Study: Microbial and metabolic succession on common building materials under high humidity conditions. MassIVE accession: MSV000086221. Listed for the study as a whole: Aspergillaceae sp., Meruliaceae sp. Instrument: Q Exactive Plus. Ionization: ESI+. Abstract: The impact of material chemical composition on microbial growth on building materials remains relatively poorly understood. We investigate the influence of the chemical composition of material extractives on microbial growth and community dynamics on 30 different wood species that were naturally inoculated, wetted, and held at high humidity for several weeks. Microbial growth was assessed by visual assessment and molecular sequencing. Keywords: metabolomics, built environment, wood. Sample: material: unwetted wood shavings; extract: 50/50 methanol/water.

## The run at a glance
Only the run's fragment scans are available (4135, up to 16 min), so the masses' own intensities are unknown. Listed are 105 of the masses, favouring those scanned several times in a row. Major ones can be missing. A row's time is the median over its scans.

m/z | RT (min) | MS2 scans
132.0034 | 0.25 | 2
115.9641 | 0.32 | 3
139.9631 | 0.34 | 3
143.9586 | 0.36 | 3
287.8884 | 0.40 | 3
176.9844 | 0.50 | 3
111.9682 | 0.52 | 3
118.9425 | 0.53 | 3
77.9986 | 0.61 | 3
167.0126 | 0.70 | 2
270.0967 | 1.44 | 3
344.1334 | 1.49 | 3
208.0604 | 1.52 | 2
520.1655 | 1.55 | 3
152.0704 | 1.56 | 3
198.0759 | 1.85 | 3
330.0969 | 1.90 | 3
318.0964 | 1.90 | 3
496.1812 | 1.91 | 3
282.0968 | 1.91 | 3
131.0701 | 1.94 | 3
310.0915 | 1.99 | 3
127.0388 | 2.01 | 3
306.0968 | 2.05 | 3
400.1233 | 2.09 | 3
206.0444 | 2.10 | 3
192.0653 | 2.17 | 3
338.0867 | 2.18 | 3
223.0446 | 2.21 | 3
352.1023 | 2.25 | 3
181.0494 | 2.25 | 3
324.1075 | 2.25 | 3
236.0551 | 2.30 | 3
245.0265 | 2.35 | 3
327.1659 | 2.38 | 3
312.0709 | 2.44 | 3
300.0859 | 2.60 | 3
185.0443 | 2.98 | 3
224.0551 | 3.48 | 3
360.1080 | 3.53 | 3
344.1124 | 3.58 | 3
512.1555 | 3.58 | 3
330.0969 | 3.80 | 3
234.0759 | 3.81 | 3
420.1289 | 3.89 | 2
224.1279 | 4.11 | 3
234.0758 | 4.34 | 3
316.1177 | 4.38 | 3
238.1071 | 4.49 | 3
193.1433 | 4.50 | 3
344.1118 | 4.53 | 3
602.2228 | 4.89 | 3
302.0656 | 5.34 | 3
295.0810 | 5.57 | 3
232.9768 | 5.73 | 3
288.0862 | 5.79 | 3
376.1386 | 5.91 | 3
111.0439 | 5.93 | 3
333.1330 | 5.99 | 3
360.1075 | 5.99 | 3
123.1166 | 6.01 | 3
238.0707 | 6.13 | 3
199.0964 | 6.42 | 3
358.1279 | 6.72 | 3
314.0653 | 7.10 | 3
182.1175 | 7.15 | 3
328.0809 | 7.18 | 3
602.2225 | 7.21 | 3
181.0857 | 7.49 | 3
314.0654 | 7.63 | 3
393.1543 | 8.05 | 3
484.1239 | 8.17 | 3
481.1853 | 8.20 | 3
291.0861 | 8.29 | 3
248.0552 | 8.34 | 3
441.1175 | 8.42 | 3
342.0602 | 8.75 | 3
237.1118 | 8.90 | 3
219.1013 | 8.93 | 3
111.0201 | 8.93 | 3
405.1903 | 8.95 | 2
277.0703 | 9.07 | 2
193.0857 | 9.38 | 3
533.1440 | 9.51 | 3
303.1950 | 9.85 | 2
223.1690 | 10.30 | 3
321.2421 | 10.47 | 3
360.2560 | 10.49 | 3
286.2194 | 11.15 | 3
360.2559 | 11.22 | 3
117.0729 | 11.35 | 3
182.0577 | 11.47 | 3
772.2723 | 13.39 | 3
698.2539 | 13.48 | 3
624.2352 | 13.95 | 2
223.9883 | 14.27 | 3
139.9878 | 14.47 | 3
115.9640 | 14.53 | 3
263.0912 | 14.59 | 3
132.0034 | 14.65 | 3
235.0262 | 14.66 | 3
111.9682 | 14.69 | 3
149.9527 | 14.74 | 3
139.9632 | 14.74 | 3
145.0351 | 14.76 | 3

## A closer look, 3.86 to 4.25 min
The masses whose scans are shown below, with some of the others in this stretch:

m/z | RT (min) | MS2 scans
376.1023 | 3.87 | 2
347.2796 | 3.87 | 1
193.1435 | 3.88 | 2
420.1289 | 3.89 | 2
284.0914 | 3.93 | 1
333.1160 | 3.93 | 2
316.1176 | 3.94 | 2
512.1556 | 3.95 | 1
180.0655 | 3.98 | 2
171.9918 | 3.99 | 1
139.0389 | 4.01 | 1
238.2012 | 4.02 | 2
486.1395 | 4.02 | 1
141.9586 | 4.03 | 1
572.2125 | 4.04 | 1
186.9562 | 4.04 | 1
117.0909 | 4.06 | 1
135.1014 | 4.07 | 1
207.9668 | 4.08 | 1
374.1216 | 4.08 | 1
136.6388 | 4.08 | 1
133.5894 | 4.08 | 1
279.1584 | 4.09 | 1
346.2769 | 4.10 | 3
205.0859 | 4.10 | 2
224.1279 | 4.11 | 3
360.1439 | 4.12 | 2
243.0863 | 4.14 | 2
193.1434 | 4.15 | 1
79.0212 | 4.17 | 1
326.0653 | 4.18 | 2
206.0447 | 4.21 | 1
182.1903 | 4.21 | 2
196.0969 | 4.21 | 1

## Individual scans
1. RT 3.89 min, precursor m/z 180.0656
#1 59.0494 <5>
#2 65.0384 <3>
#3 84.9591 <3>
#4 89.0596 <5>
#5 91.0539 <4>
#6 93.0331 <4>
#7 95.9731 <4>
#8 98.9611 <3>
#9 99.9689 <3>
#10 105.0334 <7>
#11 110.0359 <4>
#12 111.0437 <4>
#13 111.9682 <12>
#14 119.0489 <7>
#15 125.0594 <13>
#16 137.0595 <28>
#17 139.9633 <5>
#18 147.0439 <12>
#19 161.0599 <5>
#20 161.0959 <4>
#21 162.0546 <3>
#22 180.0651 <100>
C9H10NO3+; most likely C9H9NO3 as [M+H]+. No structure assigned.
Peak formulas, by exact mass: 180.0651 = C9H10NO3+ (precursor) | 162.0546 = C9H8NO2+ (loss of H2O) | 137.0595 = C8H9O2+ (loss of HNCO) | 125.0594 = C7H9O2+ (loss of C2HNO) | 119.0489 = C8H7O+ (loss of CH3NO2) | 111.0437 = C6H7O2+ (loss of C3H3NO) | 110.0359 = C6H6O2+• | 105.0334 = C7H5O+ (loss of C2H5NO2) | 93.0331 = C6H5O+ (loss of C3H5NO2) | 91.0539 = C7H7+ (loss of C2H3NO3) | 65.0384 = C5H5+ (loss of C4H5NO3) | 59.0494 = C3H7O+ (loss of C6H3NO2)

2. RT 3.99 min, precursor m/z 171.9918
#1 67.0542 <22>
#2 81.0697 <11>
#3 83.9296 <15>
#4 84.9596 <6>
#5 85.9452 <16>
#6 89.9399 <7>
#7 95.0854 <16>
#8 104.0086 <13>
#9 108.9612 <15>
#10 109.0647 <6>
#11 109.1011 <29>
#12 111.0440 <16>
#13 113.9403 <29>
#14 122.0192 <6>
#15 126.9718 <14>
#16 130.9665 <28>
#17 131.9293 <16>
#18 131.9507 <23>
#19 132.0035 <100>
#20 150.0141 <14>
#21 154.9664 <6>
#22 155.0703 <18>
Not annotated.

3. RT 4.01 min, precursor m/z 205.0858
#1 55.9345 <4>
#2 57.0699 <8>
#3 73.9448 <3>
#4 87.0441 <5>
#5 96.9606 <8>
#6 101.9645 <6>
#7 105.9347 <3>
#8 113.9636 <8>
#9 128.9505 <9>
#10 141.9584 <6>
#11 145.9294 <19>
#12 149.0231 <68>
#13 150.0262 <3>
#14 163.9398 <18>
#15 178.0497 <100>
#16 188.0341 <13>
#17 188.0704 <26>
The ion is C12H13O3+. Some main peaks are unassigned, so the spectrum may be mixed.

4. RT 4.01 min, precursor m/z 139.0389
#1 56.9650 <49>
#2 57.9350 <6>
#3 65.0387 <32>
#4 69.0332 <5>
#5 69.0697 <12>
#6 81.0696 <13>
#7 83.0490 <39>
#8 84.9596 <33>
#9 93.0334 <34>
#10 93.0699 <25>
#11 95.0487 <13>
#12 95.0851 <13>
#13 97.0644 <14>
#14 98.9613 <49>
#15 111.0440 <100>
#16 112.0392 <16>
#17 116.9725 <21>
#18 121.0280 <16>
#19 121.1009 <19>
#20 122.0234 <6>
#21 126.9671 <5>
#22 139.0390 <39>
The ion is C7H7O3+.

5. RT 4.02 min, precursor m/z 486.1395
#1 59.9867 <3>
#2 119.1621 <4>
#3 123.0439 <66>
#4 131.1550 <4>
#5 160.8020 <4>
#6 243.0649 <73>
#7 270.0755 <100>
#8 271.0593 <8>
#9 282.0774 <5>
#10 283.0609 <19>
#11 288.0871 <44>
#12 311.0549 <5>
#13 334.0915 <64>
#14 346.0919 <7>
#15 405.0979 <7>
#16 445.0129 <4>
C24H24NO10+; most likely C24H23NO10 as [M+H]+. No structure assigned.
Peak formulas, by exact mass: 405.0979 = C23H17O7+ | 346.0919 = C17H16NO7+ (loss of C7H8O3) | 334.0915 = C16H16NO7+ (loss of C8H8O3) | 311.0549 = C17H11O6+ (loss of C7H13NO4) | 288.0871 = C15H14NO5+ (loss of C9H10O5) | 283.0609 = C16H11O5+ | 271.0593 = C15H11O5+ | 270.0755 = C15H12NO4+ | 243.0649 = C14H11O4+ | 123.0439 = C7H7O2+

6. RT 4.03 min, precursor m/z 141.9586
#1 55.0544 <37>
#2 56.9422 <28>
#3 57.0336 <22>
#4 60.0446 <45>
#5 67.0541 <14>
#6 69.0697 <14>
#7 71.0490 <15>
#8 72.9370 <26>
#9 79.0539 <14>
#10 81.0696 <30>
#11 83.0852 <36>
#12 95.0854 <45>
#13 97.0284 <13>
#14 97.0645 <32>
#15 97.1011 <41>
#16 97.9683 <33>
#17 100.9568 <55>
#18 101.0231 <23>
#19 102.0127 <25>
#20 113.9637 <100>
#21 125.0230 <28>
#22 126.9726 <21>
Probably not a sample metabolite as such: iron adduct ion, FeC3H4NO2+.

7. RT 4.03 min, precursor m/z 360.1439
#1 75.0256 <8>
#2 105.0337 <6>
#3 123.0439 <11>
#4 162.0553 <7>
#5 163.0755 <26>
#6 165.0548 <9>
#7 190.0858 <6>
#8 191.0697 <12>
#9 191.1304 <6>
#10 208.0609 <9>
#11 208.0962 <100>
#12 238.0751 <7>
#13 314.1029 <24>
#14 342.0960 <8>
C19H22NO6+; most likely C19H21NO6 as [M+H]+. No structure assigned.
Peak formulas, by exact mass: 314.1029 = C17H16NO5+ (loss of C2H6O) | 208.0962 = C11H14NO3+ (loss of C8H8O3) | 208.0609 = C10H10NO4+ (loss of C9H12O2) | 191.0697 = C11H11O3+ (loss of C8H11NO3) | 190.0858 = C11H12NO2+ (loss of C8H10O4) | 165.0548 = C9H9O3+ (loss of C10H13NO3) | 163.0755 = C10H11O2+ (loss of C9H11NO4) | 162.0553 = C9H8NO2+ (loss of C10H14O4) | 123.0439 = C7H7O2+ | 105.0337 = C7H5O+

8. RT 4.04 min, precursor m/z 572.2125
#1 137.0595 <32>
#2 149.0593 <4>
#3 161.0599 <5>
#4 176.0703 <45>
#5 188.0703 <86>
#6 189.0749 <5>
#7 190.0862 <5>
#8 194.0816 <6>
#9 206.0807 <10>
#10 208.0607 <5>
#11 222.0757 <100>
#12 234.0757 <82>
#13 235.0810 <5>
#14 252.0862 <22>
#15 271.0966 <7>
Tentative formulas, best first: C29H34NO11+, score 0.69. If C29H34NO11+: fragments: 271.0966 C16H15O4+, 252.0862 C12H14NO5+, 234.0757 C12H12NO4+, 222.0757 C11H12NO4+, 208.0607 C10H10NO4+, 206.0807 C11H12NO3+, 194.0816 C10H12NO3+, 190.0862 C11H12NO2+, 188.0703 C11H10NO2+, 176.0703 C10H10NO2+, 161.0599 C10H9O2+, 149.0593 C9H9O2+, 137.0595 C8H9O2+.

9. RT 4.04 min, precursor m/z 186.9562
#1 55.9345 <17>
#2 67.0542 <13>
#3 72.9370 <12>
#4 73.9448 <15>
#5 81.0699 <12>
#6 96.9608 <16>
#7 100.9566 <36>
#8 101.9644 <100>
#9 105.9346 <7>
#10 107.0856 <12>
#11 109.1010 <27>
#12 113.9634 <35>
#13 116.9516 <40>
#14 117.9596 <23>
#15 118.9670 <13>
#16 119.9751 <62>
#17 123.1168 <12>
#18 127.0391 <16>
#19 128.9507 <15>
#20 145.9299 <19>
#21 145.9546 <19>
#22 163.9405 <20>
Reads as inorganic or metal-containing ion.

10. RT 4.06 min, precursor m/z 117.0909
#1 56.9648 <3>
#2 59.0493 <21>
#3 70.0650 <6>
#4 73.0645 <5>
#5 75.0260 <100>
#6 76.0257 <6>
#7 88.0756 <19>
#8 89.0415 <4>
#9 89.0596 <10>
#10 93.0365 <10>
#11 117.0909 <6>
The ion is C6H13O2+. A better scan would help confirm this. Some main peaks are unassigned, so the spectrum may be mixed.

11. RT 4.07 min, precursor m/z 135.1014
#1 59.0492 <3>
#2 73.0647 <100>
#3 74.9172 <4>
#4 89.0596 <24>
[M+H]+ of C6H14O3, probably 2-(2-Ethoxyethoxy)ethanol, CCOCCOCCO.
Candidates for C6H14O3 [M+H]+, with the chance of each: 0.80 2-(2-Ethoxyethoxy)ethanol, CCOCCOCCO | 0.20 not listed
Peak formulas, by exact mass: 89.0596 = C4H9O2+ (loss of C2H6O) | 73.0647 = C4H9O+ (piece *CCOCC)

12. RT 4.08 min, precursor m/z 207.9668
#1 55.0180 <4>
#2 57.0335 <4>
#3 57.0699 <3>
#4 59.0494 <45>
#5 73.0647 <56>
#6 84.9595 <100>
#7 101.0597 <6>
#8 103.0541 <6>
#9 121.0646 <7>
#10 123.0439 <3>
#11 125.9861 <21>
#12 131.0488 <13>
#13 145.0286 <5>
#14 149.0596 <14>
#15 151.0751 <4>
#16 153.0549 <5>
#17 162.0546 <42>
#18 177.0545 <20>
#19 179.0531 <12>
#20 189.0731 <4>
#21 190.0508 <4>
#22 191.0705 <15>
Unknown.

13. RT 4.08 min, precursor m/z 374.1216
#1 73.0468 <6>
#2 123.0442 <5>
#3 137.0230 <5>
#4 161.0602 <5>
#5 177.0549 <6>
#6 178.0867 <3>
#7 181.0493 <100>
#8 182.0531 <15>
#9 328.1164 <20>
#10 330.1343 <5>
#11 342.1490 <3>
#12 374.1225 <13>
C19H20NO7+; most likely C19H19NO7 as [M+H]+. No structure assigned.
Peak formulas, by exact mass: 374.1225 = C19H20NO7+ (precursor) | 330.1343 = C18H20NO5+ (loss of CO2) | 328.1164 = C18H18NO5+ (loss of CH2O2) | 181.0493 = C9H9O4+ (loss of C10H11NO3) | 177.0549 = C10H9O3+ (loss of C9H11NO4) | 161.0602 = C10H9O2+ | 137.0230 = C7H5O3+ | 123.0442 = C7H7O2+

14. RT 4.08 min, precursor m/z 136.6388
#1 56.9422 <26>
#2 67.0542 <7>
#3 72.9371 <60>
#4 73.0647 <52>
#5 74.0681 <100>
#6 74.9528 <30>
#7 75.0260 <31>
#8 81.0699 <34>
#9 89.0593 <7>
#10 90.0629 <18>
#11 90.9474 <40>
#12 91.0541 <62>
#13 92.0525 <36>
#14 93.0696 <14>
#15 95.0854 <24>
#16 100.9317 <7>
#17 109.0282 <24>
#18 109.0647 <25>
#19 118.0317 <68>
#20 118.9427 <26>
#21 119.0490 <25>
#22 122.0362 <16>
No confident match or formula.

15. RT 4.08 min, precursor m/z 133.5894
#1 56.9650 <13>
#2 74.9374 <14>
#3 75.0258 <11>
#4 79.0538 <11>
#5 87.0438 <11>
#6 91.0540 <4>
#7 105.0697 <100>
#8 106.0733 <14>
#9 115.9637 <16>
Unknown.

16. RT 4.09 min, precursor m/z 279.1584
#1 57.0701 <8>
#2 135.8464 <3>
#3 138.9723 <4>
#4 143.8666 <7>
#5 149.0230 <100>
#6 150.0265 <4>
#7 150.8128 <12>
C16H23O4+; most likely C16H22O4 as [M+H]+. No structure assigned. Likely class: Benzene and substituted derivatives.
Peak formulas, by exact mass: 149.0230 = C8H5O3+ (loss of C8H18O) | 57.0701 = C4H9+

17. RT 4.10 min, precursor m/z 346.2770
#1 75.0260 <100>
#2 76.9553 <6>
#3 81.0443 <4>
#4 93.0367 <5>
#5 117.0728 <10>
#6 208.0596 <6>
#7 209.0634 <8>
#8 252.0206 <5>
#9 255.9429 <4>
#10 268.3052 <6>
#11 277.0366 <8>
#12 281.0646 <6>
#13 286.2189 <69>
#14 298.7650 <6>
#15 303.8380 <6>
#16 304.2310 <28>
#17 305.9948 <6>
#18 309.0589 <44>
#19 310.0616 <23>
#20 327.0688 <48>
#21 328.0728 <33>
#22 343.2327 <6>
Ion formula probably C19H40NO2S+.
Peak formulas, by exact mass: 304.2310 = C16H34NO2S+ (loss of C3H6) | 286.2189 = C16H32NOS+ (loss of C3H8O) | 117.0728 = C6H13S+ | 93.0367 = C3H9OS+ | 75.0260 = C3H7S+

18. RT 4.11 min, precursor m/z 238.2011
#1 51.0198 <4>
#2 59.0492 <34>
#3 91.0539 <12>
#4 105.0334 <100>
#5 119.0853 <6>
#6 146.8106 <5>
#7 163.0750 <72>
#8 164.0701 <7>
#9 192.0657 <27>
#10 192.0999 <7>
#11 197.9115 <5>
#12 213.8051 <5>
Unassigned.

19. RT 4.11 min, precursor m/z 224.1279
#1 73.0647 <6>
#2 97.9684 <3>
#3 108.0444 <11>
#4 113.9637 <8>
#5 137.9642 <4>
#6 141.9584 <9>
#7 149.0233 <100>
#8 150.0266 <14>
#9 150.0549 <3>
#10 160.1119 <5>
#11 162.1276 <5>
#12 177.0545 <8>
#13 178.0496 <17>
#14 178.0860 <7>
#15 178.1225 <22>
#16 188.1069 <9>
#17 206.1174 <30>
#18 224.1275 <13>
Ion formula probably C12H18NO3+. Some main peaks are unassigned, so the spectrum may be mixed.

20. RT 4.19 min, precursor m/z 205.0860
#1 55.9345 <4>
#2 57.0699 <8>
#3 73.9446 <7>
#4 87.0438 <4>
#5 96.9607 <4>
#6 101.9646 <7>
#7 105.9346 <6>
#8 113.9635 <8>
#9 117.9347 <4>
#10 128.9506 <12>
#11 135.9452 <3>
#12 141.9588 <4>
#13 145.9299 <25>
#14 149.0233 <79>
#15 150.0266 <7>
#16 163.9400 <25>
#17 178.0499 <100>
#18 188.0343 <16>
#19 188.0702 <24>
The ion is C12H13O3+. Some main peaks are unassigned, so the spectrum may be mixed.

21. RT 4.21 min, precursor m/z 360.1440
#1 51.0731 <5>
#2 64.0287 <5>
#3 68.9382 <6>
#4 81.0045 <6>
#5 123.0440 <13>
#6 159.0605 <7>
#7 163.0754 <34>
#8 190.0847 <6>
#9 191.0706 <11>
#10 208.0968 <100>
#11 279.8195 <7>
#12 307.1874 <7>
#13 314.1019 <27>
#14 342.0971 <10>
C19H22NO6+; most likely C19H21NO6 as [M+H]+. No structure assigned.
Peak formulas, by exact mass: 314.1019 = C17H16NO5+ (loss of C2H6O) | 208.0968 = C11H14NO3+ (loss of C8H8O3) | 191.0706 = C11H11O3+ (loss of C8H11NO3) | 163.0754 = C10H11O2+ (loss of C9H11NO4) | 123.0440 = C7H7O2+

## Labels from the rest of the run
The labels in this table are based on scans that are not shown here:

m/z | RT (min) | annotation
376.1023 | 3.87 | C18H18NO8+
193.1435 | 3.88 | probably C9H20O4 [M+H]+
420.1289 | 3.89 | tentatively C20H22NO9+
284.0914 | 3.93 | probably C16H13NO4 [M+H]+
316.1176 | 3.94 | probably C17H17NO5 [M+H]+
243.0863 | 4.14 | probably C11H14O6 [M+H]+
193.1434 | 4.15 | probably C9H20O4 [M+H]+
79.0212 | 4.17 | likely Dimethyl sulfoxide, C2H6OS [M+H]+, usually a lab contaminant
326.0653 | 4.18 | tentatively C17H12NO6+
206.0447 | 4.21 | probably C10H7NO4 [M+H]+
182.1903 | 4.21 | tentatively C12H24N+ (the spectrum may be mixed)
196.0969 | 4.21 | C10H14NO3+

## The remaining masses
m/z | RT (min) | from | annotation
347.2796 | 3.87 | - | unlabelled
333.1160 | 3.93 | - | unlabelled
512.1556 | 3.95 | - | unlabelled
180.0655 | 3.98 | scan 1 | probably C9H9NO3 [M+H]+
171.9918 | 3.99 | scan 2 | unlabelled
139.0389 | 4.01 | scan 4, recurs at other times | probably C7H7O3+ (perhaps background, or a peak's tail)
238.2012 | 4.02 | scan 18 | unlabelled
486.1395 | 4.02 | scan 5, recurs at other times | probably C24H23NO10 [M+H]+ (perhaps background, or a peak's tail)
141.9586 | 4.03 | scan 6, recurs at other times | probably an iron adduct ion (perhaps background, or a peak's tail)
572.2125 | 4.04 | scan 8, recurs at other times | unlabelled (perhaps background, or a peak's tail)
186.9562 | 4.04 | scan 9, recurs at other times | probably an inorganic or metal-containing ion (perhaps background, or a peak's tail)
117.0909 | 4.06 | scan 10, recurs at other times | probably C6H13O2+ (the spectrum may be mixed) (perhaps background, or a peak's tail)
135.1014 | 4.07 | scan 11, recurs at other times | likely 2-(2-Ethoxyethoxy)ethanol, C6H14O3 [M+H]+, usually a lab contaminant (perhaps background, or a peak's tail)
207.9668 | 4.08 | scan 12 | unlabelled
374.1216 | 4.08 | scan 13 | probably C19H19NO7 [M+H]+
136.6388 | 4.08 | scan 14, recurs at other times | unlabelled (perhaps background, or a peak's tail)
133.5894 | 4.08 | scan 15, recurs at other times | unlabelled (perhaps background, or a peak's tail)
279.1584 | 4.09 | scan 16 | probably C16H22O4 [M+H]+
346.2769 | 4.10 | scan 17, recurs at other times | tentatively C19H40NO2S+ (perhaps background, or a peak's tail)
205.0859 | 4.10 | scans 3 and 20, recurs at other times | probably C12H13O3+ (the spectrum may be mixed) (perhaps background, or a peak's tail)
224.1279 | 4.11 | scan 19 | tentatively C12H18NO3+ (the spectrum may be mixed)
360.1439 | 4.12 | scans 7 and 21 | probably C19H21NO6 [M+H]+